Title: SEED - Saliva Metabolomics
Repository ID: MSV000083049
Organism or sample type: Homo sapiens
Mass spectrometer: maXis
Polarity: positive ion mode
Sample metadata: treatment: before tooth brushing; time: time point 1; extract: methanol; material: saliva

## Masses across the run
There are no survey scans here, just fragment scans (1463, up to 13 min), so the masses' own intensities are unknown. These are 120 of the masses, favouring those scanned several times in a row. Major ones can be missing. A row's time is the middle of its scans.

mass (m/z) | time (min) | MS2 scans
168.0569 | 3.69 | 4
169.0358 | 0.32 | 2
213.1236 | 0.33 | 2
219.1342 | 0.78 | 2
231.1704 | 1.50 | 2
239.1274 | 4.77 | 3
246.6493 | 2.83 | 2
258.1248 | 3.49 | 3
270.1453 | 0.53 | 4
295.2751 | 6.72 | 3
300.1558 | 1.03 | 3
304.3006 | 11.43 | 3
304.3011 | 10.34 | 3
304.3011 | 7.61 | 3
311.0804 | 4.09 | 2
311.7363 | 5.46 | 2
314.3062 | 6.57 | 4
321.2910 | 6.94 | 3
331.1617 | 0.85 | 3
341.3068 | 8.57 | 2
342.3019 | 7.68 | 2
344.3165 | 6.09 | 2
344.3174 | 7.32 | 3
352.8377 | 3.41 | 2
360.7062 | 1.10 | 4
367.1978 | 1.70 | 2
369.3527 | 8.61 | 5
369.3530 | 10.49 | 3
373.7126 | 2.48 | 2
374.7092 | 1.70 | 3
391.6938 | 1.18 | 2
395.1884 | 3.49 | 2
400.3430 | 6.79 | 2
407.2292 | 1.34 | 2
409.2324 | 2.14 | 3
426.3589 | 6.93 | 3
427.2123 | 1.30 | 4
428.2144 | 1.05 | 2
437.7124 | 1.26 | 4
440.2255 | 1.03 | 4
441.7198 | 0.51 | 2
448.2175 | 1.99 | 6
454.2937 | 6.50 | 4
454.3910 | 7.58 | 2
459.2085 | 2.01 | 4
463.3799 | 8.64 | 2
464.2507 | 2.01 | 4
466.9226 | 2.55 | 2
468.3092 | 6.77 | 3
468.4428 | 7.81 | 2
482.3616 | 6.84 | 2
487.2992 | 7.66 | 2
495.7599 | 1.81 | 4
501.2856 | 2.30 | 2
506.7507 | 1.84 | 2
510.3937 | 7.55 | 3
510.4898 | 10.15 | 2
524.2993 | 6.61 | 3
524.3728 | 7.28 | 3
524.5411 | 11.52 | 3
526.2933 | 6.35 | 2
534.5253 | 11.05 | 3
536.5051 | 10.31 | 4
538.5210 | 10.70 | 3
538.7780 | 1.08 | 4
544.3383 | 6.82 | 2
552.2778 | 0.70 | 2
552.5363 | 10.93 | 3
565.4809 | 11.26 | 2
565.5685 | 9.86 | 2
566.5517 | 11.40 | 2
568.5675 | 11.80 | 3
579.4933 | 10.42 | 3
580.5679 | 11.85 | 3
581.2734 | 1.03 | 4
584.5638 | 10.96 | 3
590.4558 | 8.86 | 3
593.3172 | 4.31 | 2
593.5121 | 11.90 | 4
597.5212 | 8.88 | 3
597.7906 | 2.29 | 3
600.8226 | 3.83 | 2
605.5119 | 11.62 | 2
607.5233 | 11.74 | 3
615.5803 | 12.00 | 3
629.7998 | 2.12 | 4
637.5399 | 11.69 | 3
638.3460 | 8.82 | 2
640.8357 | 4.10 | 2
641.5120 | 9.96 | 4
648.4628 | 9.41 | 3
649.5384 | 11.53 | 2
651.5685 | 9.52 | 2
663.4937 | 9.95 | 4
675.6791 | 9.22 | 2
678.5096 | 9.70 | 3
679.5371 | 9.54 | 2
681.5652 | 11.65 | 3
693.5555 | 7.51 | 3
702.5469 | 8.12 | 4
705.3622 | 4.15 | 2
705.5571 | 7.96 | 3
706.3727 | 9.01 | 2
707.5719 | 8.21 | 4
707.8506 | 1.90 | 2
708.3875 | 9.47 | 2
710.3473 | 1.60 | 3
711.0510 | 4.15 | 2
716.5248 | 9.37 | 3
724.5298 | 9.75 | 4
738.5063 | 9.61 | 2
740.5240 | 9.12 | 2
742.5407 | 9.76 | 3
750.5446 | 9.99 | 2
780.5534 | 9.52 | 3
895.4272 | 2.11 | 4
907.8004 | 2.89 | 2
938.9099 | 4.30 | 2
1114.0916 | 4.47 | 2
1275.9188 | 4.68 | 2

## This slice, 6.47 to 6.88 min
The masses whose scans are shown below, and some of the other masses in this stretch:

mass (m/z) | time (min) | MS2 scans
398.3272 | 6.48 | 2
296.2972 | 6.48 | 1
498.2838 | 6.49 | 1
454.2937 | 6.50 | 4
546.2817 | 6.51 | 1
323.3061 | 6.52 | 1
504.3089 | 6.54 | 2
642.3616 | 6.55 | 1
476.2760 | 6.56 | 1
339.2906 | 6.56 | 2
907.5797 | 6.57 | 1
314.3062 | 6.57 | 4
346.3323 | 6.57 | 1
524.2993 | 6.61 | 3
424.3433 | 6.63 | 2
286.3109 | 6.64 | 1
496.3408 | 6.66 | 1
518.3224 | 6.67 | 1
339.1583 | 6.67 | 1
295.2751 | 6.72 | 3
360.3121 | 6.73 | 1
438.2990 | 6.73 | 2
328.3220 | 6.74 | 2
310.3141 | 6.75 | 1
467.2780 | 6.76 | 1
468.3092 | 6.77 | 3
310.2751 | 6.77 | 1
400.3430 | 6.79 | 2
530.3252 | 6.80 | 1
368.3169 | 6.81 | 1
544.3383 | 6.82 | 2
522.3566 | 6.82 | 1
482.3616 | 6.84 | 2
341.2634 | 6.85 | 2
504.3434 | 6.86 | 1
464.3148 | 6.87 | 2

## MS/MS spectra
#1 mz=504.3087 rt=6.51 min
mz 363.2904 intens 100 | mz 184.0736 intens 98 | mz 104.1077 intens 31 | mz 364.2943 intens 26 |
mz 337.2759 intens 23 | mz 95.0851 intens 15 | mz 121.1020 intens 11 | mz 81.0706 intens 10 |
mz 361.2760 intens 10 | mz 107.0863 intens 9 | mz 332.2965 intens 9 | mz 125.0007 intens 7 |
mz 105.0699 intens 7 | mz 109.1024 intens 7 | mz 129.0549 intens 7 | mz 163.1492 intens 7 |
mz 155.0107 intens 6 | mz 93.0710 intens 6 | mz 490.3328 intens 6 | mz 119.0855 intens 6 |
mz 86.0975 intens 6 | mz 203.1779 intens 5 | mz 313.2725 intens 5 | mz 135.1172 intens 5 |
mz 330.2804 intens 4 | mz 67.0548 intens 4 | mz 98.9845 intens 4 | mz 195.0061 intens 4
The ion is C25H47NO7P+. Confidence 0.99. Class: Glycerophospholipids.
Peaks: m/z 363.2904 C23H39O3+ | m/z 361.2760 C23H37O3+ | m/z 337.2759 C21H37O3+ | m/z 332.2965 C22H38NO+ | m/z 330.2804 C22H36NO+ | m/z 184.0736 C5H15NO4P+ | m/z 163.1492 C12H19+ | m/z 155.0107 C3H8O5P+ | m/z 135.1172 C10H15+ | m/z 129.0549 C6H9O3+ | m/z 125.0007 C2H6O4P+ | m/z 121.1020 C9H13+ | m/z 119.0855 C9H11+ | m/z 109.1024 C8H13+ | m/z 107.0863 C8H11+ | m/z 105.0699 C8H9+ | m/z 104.1077 C5H14NO+ | m/z 98.9845 H4O4P+ | m/z 95.0851 C7H11+ | m/z 93.0710 C7H9+ | m/z 86.0975 C5H12N+ | m/z 81.0706 C6H9+ | m/z 67.0548 C5H7+

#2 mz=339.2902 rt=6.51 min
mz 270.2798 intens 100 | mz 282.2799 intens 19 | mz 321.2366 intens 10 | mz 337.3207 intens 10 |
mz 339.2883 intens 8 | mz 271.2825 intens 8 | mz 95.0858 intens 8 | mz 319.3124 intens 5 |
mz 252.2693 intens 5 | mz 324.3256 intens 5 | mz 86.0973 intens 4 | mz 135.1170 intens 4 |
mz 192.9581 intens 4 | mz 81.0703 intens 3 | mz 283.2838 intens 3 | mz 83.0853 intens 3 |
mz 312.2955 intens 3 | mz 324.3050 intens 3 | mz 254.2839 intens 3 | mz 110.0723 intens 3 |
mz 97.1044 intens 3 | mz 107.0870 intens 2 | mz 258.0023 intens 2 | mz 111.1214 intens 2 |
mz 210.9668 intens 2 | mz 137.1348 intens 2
Tentative composition C21H39O3+. This scan alone may not settle the call. Much of the strong signal is not assigned to this ion.

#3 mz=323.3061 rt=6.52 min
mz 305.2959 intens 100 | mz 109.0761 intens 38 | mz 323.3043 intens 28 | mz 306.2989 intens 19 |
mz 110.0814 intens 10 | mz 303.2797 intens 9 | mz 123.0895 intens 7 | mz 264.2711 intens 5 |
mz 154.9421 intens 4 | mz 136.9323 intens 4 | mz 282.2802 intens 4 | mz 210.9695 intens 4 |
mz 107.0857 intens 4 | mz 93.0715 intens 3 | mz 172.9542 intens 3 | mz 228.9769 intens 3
Tentative composition C20H39N2O+. Another ion of the same compound would help confirm this. Confidence 0.56.
Peaks: m/z 323.3043 precursor | m/z 305.2959 C20H37N2+ | m/z 282.2802 C18H36NO+ | m/z 109.0761 C6H9N2+

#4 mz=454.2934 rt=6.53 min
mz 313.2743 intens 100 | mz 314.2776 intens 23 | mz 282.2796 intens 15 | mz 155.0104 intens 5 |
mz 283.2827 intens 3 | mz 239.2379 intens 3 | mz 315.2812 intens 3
[M+H]+ of LPE 16:0, C21H44NO7P (rule-based lipid annotation). Branching and the place of the chain on the backbone are not determined.
Peaks: m/z 313.2743 C19H37O3+ | m/z 282.2796 C18H36NO+ | m/z 155.0104 C3H8O5P+

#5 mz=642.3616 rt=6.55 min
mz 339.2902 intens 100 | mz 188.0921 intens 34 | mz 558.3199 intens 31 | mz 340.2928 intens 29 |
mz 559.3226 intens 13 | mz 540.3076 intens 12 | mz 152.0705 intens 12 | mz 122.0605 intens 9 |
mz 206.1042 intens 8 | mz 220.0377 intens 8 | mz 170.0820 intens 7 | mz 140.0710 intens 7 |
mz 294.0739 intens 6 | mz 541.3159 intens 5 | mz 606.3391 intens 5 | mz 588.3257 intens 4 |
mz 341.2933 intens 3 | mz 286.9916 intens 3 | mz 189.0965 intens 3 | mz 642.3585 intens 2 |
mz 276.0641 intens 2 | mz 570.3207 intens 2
Fragments with one fitting formula: 170.0820 C8H12NO3+, 140.0710 C7H10NO2+, 122.0605 C7H8NO+. Formula: undetermined. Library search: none.

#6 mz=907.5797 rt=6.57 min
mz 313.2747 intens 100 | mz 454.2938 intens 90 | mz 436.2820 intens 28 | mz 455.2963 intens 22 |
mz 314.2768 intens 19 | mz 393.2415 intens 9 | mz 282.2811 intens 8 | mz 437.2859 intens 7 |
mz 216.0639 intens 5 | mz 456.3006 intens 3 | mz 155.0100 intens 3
Comes out with scan 4, and together they fit one molecule, C21H44NO7P, as [M+H]+ there and [2M+H]+ here. So this ion is probably C42H89N2O14P2+.
Peaks: m/z 454.2938 C21H45NO7P+ | m/z 436.2820 C21H43NO6P+ | m/z 313.2747 C19H37O3+ | m/z 282.2811 C18H36NO+ | m/z 216.0639 C5H15NO6P+

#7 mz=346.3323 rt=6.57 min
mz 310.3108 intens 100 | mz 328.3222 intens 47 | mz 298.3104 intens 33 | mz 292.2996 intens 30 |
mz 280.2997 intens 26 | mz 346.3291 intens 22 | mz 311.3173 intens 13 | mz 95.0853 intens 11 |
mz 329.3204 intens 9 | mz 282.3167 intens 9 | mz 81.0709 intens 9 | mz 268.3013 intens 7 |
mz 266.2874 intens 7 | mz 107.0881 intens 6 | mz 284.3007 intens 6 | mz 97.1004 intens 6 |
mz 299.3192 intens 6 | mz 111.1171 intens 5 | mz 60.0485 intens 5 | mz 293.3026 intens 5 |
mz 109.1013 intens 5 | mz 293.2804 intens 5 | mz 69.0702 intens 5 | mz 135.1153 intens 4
C20H44NO3+; most likely C20H43NO3 as [M+H]+. No structure assigned. Confidence 0.98.
Peaks: m/z 346.3291 precursor | m/z 328.3222 C20H42NO2+ | m/z 310.3108 C20H40NO+ | m/z 298.3104 C19H40NO+ | m/z 292.2996 C20H38N+ | m/z 282.3167 C19H40N+ | m/z 280.2997 C19H38N+ | m/z 268.3013 C18H38N+ | m/z 111.1171 C8H15+ | m/z 109.1013 C8H13+ | m/z 95.0853 C7H11+ | m/z 81.0709 C6H9+ | m/z 69.0702 C5H9+

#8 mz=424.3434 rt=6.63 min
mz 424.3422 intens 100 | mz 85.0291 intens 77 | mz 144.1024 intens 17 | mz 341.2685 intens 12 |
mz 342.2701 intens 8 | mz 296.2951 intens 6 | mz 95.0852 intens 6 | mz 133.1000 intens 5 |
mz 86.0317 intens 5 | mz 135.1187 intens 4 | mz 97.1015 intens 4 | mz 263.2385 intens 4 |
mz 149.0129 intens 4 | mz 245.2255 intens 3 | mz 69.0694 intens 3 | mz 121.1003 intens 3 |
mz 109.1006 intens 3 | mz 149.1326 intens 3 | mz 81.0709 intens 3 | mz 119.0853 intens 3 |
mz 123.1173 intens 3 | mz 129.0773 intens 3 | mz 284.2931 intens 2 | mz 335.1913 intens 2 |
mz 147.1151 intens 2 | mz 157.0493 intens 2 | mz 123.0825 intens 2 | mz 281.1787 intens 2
C25H46NO4+; most likely C25H46NO4 as [M]+. No structure assigned. Confidence 0.92. Class: Fatty Acyls.
Peaks: m/z 424.3422 precursor | m/z 341.2685 C20H37O4+ | m/z 296.2951 C19H38NO+ | m/z 263.2385 C18H31O+ | m/z 144.1024 C7H14NO2+ | m/z 109.1006 C8H13+ | m/z 97.1015 C7H13+ | m/z 95.0852 C7H11+ | m/z 85.0291 C4H5O2+ | m/z 69.0694 C5H9+

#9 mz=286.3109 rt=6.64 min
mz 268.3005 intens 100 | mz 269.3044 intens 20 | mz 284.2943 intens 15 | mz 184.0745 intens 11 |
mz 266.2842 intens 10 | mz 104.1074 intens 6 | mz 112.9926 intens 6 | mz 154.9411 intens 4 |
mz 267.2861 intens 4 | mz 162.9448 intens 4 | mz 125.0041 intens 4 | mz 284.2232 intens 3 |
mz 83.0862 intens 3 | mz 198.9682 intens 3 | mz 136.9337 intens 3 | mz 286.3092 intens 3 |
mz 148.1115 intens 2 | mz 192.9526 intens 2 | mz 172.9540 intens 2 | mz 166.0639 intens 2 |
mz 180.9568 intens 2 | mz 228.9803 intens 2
C18H40NO+; most likely C18H39NO as [M+H]+. No structure assigned. Confidence 0.95. Class: Organonitrogen compounds.
Peaks: m/z 286.3092 precursor | m/z 268.3005 C18H38N+ | m/z 104.1074 C5H14NO+

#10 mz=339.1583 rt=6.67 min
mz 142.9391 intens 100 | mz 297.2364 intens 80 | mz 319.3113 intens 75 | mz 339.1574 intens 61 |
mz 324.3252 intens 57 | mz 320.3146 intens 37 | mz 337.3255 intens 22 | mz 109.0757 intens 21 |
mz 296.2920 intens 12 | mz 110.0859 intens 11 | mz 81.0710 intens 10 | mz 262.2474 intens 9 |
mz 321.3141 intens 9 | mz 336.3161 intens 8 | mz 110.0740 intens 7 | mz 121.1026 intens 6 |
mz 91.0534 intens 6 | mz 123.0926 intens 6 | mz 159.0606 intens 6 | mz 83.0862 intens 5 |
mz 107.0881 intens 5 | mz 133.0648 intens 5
Fragments with one fitting formula: 123.0926 C7H11N2+, 109.0757 C6H9N2+, 83.0862 C6H11+. Formula: undetermined. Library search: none.

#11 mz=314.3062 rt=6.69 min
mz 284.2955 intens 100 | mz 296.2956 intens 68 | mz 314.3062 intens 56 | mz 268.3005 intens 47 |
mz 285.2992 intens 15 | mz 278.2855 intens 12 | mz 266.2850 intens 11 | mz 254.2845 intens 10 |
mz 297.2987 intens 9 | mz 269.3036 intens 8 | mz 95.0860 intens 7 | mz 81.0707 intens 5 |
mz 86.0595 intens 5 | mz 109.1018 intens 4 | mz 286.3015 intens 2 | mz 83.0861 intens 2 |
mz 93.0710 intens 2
The ion is C19H40NO2+. Confidence 1.00.
Ranked candidates for C19H39NO2 [M+H]+: 2-amino-1-hydroxynonadecan-3-one, CCCCCCCCCCCCCCCCC(=O)C(N)CO, p=0.21 | none of these, p=0.79
Peaks: m/z 314.3062 precursor | m/z 296.2956 C19H38NO+ | m/z 284.2955 C18H38NO+ | m/z 278.2855 C19H36N+ | m/z 268.3005 C18H38N+ | m/z 266.2850 C18H36N+ | m/z 254.2845 C17H36N+ | m/z 95.0860 C7H11+ | m/z 86.0595 C4H8NO+ | m/z 81.0707 C6H9+

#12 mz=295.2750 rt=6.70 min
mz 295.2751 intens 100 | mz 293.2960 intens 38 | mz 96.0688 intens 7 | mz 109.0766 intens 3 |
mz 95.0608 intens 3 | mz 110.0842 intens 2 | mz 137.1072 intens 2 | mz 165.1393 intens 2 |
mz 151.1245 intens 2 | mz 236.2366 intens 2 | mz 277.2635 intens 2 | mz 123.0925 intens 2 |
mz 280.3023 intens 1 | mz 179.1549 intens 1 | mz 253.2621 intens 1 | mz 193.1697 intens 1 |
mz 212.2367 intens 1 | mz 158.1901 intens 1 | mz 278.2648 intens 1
Fragments with one fitting formula: 137.1072 C8H13N2+, 109.0766 C6H9N2+, 95.0608 C5H7N2+. Formula: undetermined. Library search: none.

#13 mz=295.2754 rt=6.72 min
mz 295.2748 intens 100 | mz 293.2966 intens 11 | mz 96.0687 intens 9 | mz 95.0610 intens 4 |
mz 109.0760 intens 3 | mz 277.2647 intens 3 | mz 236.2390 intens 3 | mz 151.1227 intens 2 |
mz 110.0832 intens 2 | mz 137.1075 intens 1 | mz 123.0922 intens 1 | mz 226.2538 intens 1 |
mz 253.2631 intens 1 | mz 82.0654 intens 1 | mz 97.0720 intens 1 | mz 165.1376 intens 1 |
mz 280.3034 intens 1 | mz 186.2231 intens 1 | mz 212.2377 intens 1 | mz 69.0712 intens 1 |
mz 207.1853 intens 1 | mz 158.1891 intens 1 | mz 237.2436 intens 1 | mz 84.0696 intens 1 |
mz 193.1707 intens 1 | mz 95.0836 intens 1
Neutral losses: H2O to 277.2647. Fragments with one fitting formula: 151.1227 C9H15N2+, 137.1075 C8H13N2+, 123.0922 C7H11N2+, 109.0760 C6H9N2+, 95.0610 C5H7N2+, 82.0654 C5H8N+. Formula: undetermined. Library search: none.

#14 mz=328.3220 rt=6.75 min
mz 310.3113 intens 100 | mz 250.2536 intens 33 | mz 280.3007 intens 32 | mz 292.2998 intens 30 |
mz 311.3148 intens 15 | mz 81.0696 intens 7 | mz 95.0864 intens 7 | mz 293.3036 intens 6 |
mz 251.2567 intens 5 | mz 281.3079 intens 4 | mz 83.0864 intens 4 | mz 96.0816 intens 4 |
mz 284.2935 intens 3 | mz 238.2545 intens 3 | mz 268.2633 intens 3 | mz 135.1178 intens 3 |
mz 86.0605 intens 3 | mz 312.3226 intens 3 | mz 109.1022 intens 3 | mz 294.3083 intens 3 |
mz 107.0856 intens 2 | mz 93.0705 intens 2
C20H42NO2+; most likely C20H41NO2 as [M+H]+. No structure assigned. Confidence 0.94. Class: Organooxygen compounds.
Peaks: m/z 310.3113 C20H40NO+ | m/z 292.2998 C20H38N+ | m/z 280.3007 C19H38N+ | m/z 250.2536 C17H32N+ | m/z 96.0816 C6H10N+ | m/z 95.0864 C7H11+ | m/z 83.0864 C6H11+ | m/z 81.0696 C6H9+

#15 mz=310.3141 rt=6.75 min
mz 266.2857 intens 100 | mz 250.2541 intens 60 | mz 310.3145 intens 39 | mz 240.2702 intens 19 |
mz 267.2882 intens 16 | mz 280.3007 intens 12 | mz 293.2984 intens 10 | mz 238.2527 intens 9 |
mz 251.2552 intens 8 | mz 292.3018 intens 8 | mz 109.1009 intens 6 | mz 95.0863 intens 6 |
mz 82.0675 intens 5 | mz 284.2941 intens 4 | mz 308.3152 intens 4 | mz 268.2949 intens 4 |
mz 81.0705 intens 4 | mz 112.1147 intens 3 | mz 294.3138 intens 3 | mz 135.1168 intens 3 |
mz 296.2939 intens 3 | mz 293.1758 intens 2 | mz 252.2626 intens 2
Fragments with one fitting formula: 109.1009 C8H13+, 95.0863 C7H11+. Formula: undetermined. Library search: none.

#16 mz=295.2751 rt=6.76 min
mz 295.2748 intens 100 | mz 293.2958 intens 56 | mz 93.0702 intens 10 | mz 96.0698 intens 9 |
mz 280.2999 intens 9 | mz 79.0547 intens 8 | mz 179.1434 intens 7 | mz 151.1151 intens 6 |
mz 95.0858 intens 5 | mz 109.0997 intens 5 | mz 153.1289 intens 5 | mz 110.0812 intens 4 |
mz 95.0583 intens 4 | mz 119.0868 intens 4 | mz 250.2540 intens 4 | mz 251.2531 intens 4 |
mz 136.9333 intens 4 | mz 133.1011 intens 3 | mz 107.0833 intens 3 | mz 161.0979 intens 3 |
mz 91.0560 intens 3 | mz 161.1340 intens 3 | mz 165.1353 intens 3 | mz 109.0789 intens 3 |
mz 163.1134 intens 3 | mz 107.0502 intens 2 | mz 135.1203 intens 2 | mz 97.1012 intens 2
Fragments with one fitting formula: 95.0858 C7H11+, 93.0702 C7H9+, 79.0547 C6H7+. Formula: undetermined. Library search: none.

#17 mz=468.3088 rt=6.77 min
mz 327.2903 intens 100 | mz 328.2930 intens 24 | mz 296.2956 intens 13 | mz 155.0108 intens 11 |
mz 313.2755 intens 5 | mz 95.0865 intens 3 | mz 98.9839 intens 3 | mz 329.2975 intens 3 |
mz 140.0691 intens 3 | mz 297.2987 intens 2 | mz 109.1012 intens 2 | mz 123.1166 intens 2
LPE 17:0, C22H46NO7P, [M+H]+; lysophosphatidylethanolamine by its class-specific fragments. The spectrum gives chain length, not branching or attachment site.
Peaks: m/z 327.2903 C20H39O3+ | m/z 313.2755 C19H37O3+ | m/z 296.2956 C19H38NO+ | m/z 155.0108 C3H8O5P+

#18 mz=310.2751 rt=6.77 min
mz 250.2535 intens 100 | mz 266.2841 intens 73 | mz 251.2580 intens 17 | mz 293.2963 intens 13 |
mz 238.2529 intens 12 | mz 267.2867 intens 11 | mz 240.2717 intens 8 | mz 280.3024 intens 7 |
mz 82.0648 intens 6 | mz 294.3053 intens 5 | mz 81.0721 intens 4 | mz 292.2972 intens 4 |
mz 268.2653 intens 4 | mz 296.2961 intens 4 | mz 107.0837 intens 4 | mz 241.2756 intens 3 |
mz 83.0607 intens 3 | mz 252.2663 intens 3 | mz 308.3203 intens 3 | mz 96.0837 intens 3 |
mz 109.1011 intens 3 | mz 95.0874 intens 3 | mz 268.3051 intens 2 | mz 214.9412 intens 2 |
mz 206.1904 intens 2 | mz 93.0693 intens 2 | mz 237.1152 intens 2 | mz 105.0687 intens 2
The ion is C19H36NO2+. Confidence 1.00.
Peaks: m/z 266.2841 C18H36N+ | m/z 250.2535 C17H32N+ | m/z 238.2529 C16H32N+ | m/z 82.0648 C5H8N+

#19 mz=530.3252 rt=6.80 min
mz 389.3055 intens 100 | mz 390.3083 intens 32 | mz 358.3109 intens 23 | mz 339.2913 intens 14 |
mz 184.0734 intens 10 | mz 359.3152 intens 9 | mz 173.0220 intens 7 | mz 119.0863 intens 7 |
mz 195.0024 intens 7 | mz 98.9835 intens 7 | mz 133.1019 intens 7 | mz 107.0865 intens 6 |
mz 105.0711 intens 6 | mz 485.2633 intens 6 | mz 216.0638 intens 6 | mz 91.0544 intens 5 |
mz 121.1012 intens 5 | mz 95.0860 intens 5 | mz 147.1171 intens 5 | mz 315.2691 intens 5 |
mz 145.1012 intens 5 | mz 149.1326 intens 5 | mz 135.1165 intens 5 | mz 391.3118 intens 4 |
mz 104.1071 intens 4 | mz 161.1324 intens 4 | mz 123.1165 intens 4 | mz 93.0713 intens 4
The ion is C27H49NO7P+. Confidence 1.00. Class: Glycerophospholipids.
Peaks: m/z 389.3055 C25H41O3+ | m/z 358.3109 C24H40NO+ | m/z 339.2913 C21H39O3+ | m/z 315.2691 C22H35O+ | m/z 216.0638 C5H15NO6P+ | m/z 184.0734 C5H15NO4P+ | m/z 173.0220 C3H10O6P+ | m/z 161.1324 C12H17+ | m/z 149.1326 C11H17+ | m/z 147.1171 C11H15+ | m/z 145.1012 C11H13+ | m/z 135.1165 C10H15+ | m/z 133.1019 C10H13+ | m/z 121.1012 C9H13+ | m/z 119.0863 C9H11+ | m/z 107.0865 C8H11+ | m/z 105.0711 C8H9+ | m/z 104.1071 C5H14NO+ | m/z 98.9835 H4O4P+ | m/z 95.0860 C7H11+ | m/z 91.0544 C7H7+

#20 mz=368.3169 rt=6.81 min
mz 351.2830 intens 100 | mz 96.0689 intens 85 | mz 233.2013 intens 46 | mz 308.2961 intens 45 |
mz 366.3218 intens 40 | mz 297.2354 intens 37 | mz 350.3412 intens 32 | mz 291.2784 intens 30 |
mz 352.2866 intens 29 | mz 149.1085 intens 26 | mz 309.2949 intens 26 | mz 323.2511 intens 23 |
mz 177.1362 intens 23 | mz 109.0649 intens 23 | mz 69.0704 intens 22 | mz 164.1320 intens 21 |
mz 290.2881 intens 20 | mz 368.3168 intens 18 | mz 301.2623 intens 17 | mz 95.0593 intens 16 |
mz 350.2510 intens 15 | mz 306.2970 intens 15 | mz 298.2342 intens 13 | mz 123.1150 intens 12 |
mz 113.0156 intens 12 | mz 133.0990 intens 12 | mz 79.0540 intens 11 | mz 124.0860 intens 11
Tentative composition C22H42NO3+.

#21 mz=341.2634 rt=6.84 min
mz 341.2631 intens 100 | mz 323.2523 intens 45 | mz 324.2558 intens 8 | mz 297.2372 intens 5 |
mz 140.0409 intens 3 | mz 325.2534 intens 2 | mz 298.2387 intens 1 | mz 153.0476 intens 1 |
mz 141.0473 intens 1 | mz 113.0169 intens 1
Tentative composition C19H37N2OS+. Confidence 0.50.
Peaks: m/z 341.2631 precursor | m/z 323.2523 C19H35N2S+ | m/z 297.2372 C17H33N2S+

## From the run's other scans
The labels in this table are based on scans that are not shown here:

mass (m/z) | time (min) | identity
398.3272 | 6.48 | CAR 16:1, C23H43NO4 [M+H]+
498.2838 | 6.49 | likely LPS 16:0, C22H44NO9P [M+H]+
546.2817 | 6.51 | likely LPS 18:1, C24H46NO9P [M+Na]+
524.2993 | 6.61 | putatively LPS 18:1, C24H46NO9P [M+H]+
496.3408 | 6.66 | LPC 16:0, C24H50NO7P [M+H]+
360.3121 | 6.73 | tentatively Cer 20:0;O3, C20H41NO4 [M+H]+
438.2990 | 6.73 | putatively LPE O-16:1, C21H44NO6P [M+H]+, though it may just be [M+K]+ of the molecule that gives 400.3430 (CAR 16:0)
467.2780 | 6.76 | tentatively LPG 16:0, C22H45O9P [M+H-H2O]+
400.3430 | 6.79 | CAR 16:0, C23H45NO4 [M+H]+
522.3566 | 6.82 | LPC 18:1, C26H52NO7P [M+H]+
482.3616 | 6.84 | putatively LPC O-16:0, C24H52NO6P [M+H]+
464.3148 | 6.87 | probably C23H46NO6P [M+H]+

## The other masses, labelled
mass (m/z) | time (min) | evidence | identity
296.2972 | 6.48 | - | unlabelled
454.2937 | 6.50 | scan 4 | LPE 16:0, C21H44NO7P [M+H]+
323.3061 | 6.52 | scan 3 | tentatively C20H39N2O+
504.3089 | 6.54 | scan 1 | C25H47NO7P+
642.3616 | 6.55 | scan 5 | unlabelled
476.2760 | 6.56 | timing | probably [M+Na]+ of the molecule that gives 454.2937 (LPE 16:0)
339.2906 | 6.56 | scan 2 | tentatively C21H39O3+ (the spectrum may be mixed)
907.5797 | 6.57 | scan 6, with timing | probably [2M+H]+ of the molecule that gives 454.2937 (LPE 16:0)
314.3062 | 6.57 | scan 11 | C19H40NO2+
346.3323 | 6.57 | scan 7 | probably C20H43NO3 [M+H]+
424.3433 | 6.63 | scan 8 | probably C25H46NO4 [M]+
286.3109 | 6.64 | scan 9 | probably C18H39NO [M+H]+
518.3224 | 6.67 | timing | probably [M+Na]+ of the molecule that gives 496.3408 (LPC 16:0)
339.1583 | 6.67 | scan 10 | unlabelled
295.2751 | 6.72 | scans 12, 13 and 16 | unlabelled
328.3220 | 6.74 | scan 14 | probably C20H41NO2 [M+H]+
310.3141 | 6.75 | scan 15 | unlabelled
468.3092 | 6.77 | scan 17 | LPE 17:0, C22H46NO7P [M+H]+
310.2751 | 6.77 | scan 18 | C19H36NO2+
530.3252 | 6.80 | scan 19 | C27H49NO7P+
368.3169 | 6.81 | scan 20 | tentatively C22H42NO3+
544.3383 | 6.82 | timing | probably [M+Na]+ of the molecule that gives 522.3566 (LPC 18:1)
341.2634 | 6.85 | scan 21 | tentatively C19H37N2OS+
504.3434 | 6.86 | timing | probably [M+Na]+ of the molecule that gives 482.3616 (putatively LPC O-16:0)

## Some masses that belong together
- At 6.50 min, 3 masses probably come from one molecule, LPE 16:0 (C21H44NO7P): 454.2937 [M+H]+, 476.2760 [M+Na]+ and 907.5797 [2M+H]+.
- At 6.66 min, 2 masses probably come from one molecule, LPC 16:0 (C24H50NO7P): 496.3408 [M+H]+ and 518.3224 [M+Na]+.
- At 6.82 min, 2 masses probably come from one molecule, LPC 18:1 (C26H52NO7P): 522.3566 [M+H]+ and 544.3383 [M+Na]+.
- At 6.84 min, 2 masses probably come from one molecule, putatively LPC O-16:0 (C24H52NO6P): 482.3616 [M+H]+ and 504.3434 [M+Na]+.